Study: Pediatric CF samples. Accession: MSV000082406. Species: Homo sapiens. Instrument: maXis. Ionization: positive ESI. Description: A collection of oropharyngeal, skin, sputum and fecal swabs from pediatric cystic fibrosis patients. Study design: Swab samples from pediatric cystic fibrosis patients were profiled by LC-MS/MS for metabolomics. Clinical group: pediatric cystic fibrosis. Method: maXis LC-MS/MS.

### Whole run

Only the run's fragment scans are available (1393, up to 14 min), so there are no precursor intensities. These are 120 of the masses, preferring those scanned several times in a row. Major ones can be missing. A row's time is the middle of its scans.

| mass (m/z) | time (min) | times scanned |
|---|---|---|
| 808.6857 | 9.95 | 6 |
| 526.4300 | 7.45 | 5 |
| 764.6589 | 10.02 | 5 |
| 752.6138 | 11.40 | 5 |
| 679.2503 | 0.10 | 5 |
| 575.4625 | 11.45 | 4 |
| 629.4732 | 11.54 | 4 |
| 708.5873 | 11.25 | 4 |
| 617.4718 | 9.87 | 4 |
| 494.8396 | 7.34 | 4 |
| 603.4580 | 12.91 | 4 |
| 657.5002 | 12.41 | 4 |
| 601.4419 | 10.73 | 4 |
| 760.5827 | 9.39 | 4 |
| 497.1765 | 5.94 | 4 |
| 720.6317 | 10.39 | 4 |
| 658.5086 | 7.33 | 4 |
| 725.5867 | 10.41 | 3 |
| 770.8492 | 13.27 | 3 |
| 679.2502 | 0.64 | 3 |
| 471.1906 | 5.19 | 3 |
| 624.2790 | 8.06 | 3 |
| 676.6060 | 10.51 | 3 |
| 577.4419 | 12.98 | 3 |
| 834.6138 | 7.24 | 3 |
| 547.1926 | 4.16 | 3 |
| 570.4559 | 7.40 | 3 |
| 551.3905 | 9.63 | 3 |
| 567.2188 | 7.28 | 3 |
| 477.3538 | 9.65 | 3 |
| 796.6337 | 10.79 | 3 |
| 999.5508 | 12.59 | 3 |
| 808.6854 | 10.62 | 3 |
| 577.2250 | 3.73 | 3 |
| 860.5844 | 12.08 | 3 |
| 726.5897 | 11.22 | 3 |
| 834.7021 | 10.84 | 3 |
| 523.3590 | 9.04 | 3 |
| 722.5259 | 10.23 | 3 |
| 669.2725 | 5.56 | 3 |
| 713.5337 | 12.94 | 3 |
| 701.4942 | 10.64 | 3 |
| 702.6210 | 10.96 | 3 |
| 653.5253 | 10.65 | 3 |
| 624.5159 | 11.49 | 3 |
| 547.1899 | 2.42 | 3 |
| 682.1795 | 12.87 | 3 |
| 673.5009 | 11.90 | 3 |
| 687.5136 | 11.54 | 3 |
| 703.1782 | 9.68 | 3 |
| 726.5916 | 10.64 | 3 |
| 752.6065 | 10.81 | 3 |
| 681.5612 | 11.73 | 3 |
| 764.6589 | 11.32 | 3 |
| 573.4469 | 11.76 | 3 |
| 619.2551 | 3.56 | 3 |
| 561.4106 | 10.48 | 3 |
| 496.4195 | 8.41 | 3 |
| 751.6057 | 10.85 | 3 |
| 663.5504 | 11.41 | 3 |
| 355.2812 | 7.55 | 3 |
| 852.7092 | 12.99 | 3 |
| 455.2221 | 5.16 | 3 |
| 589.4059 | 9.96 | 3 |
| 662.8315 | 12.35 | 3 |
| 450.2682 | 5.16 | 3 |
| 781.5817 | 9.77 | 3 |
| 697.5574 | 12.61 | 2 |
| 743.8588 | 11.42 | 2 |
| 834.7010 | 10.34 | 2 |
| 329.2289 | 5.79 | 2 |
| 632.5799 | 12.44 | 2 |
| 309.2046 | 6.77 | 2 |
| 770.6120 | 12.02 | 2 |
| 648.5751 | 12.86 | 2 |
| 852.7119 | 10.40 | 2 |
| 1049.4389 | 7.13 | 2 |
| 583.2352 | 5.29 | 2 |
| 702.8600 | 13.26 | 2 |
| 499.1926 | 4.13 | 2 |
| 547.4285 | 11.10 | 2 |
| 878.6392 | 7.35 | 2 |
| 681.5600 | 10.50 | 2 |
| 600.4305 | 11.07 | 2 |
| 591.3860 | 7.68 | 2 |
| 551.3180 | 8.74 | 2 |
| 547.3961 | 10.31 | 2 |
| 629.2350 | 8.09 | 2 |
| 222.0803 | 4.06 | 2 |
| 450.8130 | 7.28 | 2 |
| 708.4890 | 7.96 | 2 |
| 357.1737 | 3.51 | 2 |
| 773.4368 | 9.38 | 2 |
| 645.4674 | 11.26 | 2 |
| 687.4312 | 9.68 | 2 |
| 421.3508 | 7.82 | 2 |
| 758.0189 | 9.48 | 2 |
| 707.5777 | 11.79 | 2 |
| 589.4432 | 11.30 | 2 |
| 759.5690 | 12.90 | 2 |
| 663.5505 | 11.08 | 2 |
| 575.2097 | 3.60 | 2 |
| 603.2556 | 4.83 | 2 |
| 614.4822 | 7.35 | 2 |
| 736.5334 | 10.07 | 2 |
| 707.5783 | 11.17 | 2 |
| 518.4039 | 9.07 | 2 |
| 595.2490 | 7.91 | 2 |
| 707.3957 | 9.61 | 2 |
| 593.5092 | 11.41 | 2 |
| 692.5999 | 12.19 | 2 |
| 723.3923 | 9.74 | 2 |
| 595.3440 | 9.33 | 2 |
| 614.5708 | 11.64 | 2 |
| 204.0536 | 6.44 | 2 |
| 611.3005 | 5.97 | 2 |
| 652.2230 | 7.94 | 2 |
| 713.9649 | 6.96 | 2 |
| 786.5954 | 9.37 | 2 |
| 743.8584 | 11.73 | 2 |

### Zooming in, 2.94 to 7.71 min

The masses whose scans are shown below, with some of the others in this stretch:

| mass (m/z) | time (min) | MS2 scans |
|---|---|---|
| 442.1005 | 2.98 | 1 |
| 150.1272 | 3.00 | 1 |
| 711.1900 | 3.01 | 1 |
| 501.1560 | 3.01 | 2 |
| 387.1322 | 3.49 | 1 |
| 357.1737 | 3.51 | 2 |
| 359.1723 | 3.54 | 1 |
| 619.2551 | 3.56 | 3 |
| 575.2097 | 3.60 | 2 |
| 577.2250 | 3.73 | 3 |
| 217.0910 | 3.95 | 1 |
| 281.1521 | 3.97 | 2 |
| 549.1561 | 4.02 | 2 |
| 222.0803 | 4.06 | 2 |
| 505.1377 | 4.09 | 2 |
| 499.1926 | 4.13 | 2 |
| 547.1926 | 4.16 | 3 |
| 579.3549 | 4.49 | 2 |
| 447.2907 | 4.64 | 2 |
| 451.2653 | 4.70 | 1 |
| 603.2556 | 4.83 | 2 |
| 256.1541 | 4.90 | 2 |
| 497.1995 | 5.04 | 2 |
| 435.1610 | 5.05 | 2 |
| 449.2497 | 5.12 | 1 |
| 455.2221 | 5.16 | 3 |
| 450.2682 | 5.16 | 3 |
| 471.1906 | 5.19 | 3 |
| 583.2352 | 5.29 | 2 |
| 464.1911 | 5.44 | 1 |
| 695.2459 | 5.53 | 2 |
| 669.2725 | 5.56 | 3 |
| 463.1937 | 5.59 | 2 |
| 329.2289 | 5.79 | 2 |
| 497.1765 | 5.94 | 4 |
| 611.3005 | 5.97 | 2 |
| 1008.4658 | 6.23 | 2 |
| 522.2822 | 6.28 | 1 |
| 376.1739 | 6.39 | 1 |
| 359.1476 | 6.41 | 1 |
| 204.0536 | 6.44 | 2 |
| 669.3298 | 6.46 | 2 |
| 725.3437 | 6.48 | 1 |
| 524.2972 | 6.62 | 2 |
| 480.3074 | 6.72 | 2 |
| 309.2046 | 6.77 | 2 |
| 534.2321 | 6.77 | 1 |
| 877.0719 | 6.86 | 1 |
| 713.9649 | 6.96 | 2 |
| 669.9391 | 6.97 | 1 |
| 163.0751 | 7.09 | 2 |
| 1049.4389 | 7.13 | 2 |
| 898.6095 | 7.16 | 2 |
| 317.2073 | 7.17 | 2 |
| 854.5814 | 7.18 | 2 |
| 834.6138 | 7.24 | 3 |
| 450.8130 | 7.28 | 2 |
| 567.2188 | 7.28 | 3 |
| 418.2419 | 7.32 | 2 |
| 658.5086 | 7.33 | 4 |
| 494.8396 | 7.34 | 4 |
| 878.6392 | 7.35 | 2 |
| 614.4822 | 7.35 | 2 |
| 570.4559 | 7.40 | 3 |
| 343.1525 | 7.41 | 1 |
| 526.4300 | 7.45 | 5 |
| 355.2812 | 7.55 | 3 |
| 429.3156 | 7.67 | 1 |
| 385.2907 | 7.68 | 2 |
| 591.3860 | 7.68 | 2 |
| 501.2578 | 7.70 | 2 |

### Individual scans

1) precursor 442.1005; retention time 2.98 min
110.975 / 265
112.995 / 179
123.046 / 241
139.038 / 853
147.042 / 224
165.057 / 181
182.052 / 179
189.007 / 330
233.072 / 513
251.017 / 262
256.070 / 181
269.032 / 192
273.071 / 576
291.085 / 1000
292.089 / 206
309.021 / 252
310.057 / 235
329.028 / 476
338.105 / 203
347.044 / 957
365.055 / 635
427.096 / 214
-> No formula scored well. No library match.

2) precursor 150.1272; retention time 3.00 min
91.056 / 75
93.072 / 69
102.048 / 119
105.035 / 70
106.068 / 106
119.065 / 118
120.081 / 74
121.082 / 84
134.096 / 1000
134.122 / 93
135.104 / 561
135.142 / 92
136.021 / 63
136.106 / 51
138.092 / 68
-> Composition C10H16N+; not identified further. This scan alone may not settle the call. (p = 0.98).
Peak assignments:
  120.081 C8H10N+ (C2H6 lost)
  134.096 C9H12N+ (CH4 lost)
  135.104 C9H13N+•

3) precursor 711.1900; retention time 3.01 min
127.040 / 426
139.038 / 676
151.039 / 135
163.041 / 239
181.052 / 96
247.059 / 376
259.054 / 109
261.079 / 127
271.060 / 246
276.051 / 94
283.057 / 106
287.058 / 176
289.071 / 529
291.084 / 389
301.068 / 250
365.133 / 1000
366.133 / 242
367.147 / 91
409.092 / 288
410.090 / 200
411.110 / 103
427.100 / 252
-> Ion formula probably C35H35O16+. (p = 0.84). Likely class: Flavonoids.
Peak assignments:
  139.038 C7H7O3+
  151.039 C8H7O3+
  247.059 C13H11O5+
  271.060 C15H11O5+
  289.071 C15H13O6+
  291.084 C15H15O6+
  365.133 C29H17+
  367.147 C29H19+
  409.092 C22H17O8+
  411.110 C15H23O13+
  427.100 C22H19O9+

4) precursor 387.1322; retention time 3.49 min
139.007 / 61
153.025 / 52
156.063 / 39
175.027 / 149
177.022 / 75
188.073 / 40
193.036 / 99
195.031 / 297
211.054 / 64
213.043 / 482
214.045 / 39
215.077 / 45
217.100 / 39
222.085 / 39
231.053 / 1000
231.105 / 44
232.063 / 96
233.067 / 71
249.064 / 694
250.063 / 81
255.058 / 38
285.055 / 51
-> Reads as metal adduct ion. (p = 0.60)

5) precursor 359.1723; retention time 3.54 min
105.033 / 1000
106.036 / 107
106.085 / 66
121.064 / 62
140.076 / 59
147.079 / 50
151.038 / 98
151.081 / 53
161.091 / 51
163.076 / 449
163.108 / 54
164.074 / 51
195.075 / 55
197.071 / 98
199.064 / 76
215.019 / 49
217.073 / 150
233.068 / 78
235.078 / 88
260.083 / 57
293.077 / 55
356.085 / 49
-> Fragments with one fitting formula: 161.091 C6H13N2O3+, 106.085 C4H12NO2+. No formula scored well. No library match.

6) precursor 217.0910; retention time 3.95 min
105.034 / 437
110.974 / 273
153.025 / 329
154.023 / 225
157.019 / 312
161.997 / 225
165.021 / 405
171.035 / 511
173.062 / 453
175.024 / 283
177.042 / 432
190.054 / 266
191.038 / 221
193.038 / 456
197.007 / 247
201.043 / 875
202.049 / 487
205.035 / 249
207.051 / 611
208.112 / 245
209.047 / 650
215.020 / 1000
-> No formula scored well. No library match.

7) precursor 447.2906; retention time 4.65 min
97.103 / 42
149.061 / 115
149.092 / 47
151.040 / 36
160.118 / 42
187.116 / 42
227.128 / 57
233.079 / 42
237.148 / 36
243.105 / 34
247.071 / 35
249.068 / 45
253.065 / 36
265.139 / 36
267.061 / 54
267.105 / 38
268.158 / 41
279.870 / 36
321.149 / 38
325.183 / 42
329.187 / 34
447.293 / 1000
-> Fragments with one fitting formula: 149.092 C5H13N2O3+. No formula scored well. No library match.

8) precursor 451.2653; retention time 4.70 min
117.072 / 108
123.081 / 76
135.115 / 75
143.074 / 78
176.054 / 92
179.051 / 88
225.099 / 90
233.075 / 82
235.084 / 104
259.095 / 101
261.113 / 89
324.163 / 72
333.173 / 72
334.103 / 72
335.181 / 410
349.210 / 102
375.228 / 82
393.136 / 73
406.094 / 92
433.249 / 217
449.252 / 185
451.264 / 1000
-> Fragments with one fitting formula: 123.081 C8H11O+. No formula scored well. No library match.

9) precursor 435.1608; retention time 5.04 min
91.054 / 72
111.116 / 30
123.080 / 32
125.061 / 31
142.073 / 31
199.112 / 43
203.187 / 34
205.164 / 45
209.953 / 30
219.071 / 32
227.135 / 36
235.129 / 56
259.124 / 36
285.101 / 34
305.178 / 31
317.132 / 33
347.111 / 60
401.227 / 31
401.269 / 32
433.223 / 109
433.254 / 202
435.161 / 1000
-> Ion formula probably C20H28NaO9+. This scan alone may not settle the call.

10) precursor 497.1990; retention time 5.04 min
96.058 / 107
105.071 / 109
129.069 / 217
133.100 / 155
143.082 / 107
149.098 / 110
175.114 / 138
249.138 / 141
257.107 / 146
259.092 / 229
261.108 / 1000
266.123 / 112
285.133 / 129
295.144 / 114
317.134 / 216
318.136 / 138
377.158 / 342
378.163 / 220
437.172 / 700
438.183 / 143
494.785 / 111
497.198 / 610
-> Fragments with one fitting formula: 133.100 C10H13+, 129.069 C10H9+. No formula scored well. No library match.

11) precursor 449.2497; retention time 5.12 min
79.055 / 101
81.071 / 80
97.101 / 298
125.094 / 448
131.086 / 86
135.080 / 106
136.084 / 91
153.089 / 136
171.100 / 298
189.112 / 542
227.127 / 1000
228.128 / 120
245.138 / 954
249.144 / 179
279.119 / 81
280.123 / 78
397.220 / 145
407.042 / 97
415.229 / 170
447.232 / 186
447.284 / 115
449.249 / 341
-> Fragments with one fitting formula: 135.080 C9H11O+, 131.086 C10H11+, 97.101 C7H13+. No formula scored well. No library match.

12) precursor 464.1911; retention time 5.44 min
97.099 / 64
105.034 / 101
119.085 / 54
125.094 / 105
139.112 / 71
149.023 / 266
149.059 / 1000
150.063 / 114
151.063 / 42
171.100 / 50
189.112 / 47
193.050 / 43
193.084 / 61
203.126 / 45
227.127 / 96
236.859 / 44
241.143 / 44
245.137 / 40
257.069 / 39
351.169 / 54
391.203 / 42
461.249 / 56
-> C23H30NO9+; most likely C23H26O9 as [M+NH4]+. No structure assigned. (p = 0.93).
Peak assignments:
  105.034 C7H5O+
  119.085 C9H11+
  139.112 C9H15O+
  149.023 C8H5O3+
  149.059 C9H9O2+
  171.100 C9H15O3+
  189.112 C9H17O4+
  227.127 C12H19O4+
  241.143 C13H21O4+
  245.137 C12H21O5+

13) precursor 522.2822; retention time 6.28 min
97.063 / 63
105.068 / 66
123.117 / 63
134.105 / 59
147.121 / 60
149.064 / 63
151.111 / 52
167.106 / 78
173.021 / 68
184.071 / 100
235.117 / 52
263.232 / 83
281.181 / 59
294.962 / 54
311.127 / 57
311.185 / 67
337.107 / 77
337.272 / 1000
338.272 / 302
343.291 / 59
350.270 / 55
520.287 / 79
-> Ion formula probably C24H45NO9P+. (p = 0.71). Likely class: Glycerophospholipids.
Peak assignments:
  123.117 C9H15+
  151.111 C10H15O+
  167.106 C10H15O2+
  173.021 C3H10O6P+
  235.117 C10H19O6+
  311.185 C17H27O5+
  337.272 C21H37O3+

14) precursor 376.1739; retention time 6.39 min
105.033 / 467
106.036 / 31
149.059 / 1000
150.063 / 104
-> Best structure, with high confidence: Triethylene glycol dibenzoate, O=C(OCCOCCOCCOC(=O)c1ccccc1)c1ccccc1 (C20H22O6, [M+NH4]+). (p = 0.97). Likely class: Benzene and substituted derivatives.
Peak assignments:
  105.033 C7H5O+ benzoyl
  149.059 C9H9O2+ (*CCOC(=O)c1ccccc1)
Chance of each structure for C20H22O6 [M+NH4]+:
  Triethylene glycol dibenzoate, O=C(OCCOCCOCCOC(=O)c1ccccc1)c1ccccc1, p=0.97
  something else, p=0.03

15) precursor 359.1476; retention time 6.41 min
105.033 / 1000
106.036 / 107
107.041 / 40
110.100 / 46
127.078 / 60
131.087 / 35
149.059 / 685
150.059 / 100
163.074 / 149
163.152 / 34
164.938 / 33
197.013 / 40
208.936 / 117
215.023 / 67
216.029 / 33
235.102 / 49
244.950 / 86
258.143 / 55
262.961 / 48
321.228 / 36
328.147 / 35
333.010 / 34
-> Comes out with scan 14, and together they fit one molecule, C20H22O6, as [M+NH4]+ there and [M+H]+ here. Likely Triethylene glycol dibenzoate, O=C(OCCOCCOCCOC(=O)c1ccccc1)c1ccccc1 (C20H22O6, [M+H]+). This scan alone may not settle the call. (p = 0.78).
Peak assignments:
  105.033 C7H5O+ benzoyl
  149.059 C9H9O2+ (*CCOC(=O)c1ccccc1)
  163.074 C10H11O2+
Chance of each structure for C20H22O6 [M+H]+:
  Triethylene glycol dibenzoate, O=C(OCCOCCOCCOC(=O)c1ccccc1)c1ccccc1, p=0.78
  2-[2-[2-(2-benzoyloxyethoxy)ethoxy]ethyl]benzoic acid, O=C(OCCOCCOCCc1ccccc1C(=O)O)c1ccccc1, p=0.05
  something else, p=0.17

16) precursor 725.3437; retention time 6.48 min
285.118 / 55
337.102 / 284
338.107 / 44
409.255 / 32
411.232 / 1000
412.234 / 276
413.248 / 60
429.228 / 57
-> Ion formula probably C38H54NaO12+.

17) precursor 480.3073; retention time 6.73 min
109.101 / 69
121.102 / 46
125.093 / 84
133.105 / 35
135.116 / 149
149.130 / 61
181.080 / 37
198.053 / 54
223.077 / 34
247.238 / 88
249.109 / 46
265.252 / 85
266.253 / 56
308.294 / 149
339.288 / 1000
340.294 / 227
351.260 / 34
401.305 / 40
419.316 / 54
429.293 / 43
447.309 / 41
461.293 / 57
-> Lipid: LPE 18:1 (C23H46NO7P, [M+H]+).
Peak assignments:
  109.101 C8H13+
  121.102 C9H13+
  135.116 C10H15+
  198.053 C5H13NO5P+
  265.252 C18H33O+
  308.294 C20H38NO+
  339.288 C21H39O3+

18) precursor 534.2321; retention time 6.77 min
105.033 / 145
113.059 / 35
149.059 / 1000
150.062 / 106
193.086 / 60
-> C27H36NO10+; most likely C27H32O10 as [M+NH4]+. No structure assigned. (p = 0.95). Likely class: Benzene and substituted derivatives.
Peak assignments:
  105.033 C7H5O+
  149.059 C9H9O2+
  193.086 C11H13O3+
Chance of each structure for C27H32O10 [M+NH4]+:
  O=C(CCCC(=O)OCCOCCOC(=O)c1ccccc1)OCCOCCOC(=O)c1ccccc1 (in silico), p=0.20
  something else, p=0.80

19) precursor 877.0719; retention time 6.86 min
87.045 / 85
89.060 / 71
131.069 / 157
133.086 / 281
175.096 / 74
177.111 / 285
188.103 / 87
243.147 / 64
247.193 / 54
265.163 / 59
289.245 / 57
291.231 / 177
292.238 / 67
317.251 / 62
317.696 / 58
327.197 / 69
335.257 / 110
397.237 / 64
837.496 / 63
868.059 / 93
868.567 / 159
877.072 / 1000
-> Fragments with one fitting formula: 133.086 C6H13O3+, 89.060 C4H9O2+. No formula scored well. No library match.

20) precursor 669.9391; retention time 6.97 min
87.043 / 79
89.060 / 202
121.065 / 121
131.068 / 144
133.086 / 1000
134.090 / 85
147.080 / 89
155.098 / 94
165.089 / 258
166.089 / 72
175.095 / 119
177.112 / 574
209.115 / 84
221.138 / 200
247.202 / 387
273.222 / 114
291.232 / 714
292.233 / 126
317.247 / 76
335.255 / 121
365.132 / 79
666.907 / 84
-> Fragments with one fitting formula: 133.086 C6H13O3+, 121.065 C8H9O+, 89.060 C4H9O2+, 87.043 C4H7O2+. No formula scored well. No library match.

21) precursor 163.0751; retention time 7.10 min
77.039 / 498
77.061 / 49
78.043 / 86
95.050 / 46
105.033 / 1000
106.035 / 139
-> Composition C10H11O2+; not identified further. (p = 1.00).
Peak assignments:
  77.039 C6H5+ (C4H6O2 lost)
  105.033 C7H5O+ (C3H6O lost)
Chance of each structure:
  Allyl benzoate, C=CCOC(=O)c1ccccc1 as [M+H]+, p=0.20
  Benzoylacetone, CC(=O)CC(=O)c1ccccc1 as [M+H]+, p=0.11
  3-hydroxypropyl benzoate, O=C(OCCCO)c1ccccc1 as [M+H-H2O]+, p=0.06
  something else, p=0.63

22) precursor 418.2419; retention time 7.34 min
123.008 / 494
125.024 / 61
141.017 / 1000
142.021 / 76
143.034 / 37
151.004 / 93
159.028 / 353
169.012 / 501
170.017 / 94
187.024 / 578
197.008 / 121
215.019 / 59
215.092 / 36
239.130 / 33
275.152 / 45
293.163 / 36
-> C20H36NO8+; most likely C20H32O8 as [M+NH4]+. No structure assigned. (p = 0.98). Likely class: Carboxylic acids and derivatives.
Peak assignments:
  125.024 C6H5O3+
  141.017 C6H5O4+
  159.028 C6H7O5+
  169.012 C7H5O5+
  187.024 C7H7O6+
  197.008 C8H5O6+
  215.019 C8H7O7+

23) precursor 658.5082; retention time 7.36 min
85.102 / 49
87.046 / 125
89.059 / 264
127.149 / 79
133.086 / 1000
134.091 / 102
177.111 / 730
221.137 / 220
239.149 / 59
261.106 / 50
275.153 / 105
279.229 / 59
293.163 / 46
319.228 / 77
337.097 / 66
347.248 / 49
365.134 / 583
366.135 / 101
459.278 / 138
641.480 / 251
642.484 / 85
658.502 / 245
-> C33H72NO11+; most likely C33H68O11 as [M+NH4]+. No structure assigned. (p = 0.90). Likely class: Organooxygen compounds.
Peak assignments:
  89.059 C4H9O2+
  127.149 C9H19+
  133.086 C6H13O3+
  177.111 C8H17O4+
  221.137 C10H21O5+
  239.149 C10H23O6+
  319.228 C20H31O3+
  459.278 C20H43O11+
  641.480 C33H69O11+ (NH3 lost)
  658.502 precursor
Chance of each structure for C33H68O11 [M+NH4]+:
  C13-Alcohol-10-ethoxylate, CCCCCCCCCCCCCOCCOCCOCCOCCOCCOCCOCCOCCOCCOCCO, p=0.18
  CC(C)CCCCCCCCCCOCCOCCOCCOCCOCCOCCOCCOCCOCCOCCO, p=0.07
  something else, p=0.75

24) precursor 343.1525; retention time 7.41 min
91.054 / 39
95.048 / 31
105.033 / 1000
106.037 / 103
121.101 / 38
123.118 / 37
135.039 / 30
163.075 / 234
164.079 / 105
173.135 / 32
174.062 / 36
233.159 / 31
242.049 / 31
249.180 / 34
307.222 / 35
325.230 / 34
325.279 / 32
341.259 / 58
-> C20H23O5+; most likely C20H22O5 as [M+H]+. No structure assigned. (p = 0.95).
Peak assignments:
  105.033 C7H5O+
  163.075 C10H11O2+
Chance of each structure for C20H22O5 [M+H]+:
  Di(propylene glycol) dibenzoate, CC(COCC(C)OC(=O)c1ccccc1)OC(=O)c1ccccc1, p=0.18
  2-(2-benzoyloxypropoxy)propyl benzoate, CC(COC(=O)c1ccccc1)OCC(C)OC(=O)c1ccccc1, p=0.12
  3-(2-benzoyloxypropoxy)propyl benzoate, CC(COCCCOC(=O)c1ccccc1)OC(=O)c1ccccc1, p=0.04
  2-(1-benzoyloxypropan-2-yloxy)propyl benzoate, CC(COC(=O)c1ccccc1)OC(C)COC(=O)c1ccccc1, p=0.04
  something else, p=0.62

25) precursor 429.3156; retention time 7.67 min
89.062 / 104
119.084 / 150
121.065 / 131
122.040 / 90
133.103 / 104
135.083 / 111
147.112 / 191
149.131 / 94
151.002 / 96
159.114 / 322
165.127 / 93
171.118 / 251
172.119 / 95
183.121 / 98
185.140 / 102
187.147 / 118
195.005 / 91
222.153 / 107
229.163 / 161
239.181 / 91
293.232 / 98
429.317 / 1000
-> Fragments with one fitting formula: 165.127 C11H17O+, 147.112 C6H15N2O2+, 121.065 C8H9O+. No formula scored well. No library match.

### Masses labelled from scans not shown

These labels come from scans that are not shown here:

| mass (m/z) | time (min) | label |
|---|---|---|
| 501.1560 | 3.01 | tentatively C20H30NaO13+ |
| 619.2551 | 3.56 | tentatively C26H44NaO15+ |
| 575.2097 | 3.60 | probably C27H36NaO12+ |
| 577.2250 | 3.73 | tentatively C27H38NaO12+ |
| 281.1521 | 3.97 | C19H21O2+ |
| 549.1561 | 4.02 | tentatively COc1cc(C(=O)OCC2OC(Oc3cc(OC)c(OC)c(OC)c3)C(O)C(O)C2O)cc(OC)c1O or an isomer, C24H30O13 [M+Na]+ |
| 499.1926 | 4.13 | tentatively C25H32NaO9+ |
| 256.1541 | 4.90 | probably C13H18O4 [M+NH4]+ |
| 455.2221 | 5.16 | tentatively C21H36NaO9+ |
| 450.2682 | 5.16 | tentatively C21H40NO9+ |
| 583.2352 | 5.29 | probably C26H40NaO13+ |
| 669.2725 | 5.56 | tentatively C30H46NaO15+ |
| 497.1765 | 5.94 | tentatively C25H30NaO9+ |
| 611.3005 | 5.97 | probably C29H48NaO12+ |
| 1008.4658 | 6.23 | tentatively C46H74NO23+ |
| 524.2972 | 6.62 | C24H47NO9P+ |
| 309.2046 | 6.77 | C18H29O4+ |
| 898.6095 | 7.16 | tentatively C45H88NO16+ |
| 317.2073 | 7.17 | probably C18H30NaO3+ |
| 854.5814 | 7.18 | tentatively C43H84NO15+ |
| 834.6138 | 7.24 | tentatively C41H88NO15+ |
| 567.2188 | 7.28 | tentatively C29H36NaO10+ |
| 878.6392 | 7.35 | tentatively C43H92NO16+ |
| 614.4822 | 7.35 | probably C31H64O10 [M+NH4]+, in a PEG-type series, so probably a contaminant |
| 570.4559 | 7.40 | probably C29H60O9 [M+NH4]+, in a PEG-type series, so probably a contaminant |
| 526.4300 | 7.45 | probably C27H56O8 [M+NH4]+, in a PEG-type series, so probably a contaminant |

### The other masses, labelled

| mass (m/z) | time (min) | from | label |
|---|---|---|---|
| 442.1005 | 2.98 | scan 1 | no label |
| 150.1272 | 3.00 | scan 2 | probably C10H16N+ |
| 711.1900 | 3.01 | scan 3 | tentatively C35H35O16+ |
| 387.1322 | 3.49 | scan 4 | probably a metal adduct ion |
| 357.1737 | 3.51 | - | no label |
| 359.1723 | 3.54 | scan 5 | no label |
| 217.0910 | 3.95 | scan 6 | no label |
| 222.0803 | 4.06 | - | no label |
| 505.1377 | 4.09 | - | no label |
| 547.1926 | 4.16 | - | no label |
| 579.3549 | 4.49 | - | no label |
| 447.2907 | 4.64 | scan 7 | no label |
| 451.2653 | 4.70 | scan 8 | no label |
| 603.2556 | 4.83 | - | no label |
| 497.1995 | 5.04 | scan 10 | no label |
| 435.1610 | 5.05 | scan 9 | tentatively C20H28NaO9+ |
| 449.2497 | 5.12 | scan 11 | no label |
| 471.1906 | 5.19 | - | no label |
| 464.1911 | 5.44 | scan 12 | probably C23H26O9 [M+NH4]+ |
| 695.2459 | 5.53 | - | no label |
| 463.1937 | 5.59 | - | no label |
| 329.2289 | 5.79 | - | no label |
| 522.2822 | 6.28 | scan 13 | tentatively C24H45NO9P+ |
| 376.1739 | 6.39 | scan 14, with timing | probably [M+NH4]+ of the molecule that gives 359.1476 (likely Triethylene glycol dibenzoate), usually a lab contaminant |
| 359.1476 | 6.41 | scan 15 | likely Triethylene glycol dibenzoate, C20H22O6 [M+H]+, usually a lab contaminant |
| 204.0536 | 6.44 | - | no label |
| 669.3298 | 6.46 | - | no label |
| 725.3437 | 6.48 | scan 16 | tentatively C38H54NaO12+ |
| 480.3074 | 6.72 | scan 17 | LPE 18:1, C23H46NO7P [M+H]+ |
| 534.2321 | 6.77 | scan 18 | probably C27H32O10 [M+NH4]+ |
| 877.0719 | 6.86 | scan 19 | no label |
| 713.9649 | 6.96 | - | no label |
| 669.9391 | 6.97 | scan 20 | no label |
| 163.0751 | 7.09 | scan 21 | C10H11O2+ |
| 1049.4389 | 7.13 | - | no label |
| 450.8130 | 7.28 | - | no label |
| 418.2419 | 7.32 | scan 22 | probably C20H32O8 [M+NH4]+ |
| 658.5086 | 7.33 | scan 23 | probably C33H68O11 [M+NH4]+, in a PEG-type series, so probably a contaminant |
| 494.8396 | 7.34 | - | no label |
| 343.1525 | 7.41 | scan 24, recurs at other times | probably C20H22O5 [M+H]+ (perhaps background, or a peak's tail) |
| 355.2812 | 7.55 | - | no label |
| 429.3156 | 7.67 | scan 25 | no label |
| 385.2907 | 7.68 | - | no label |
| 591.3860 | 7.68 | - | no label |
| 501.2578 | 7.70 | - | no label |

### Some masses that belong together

- At 6.41 min, 2 masses probably come from one molecule, likely Triethylene glycol dibenzoate (C20H22O6), usually a lab contaminant: 359.1476 [M+H]+ and 376.1739 [M+NH4]+.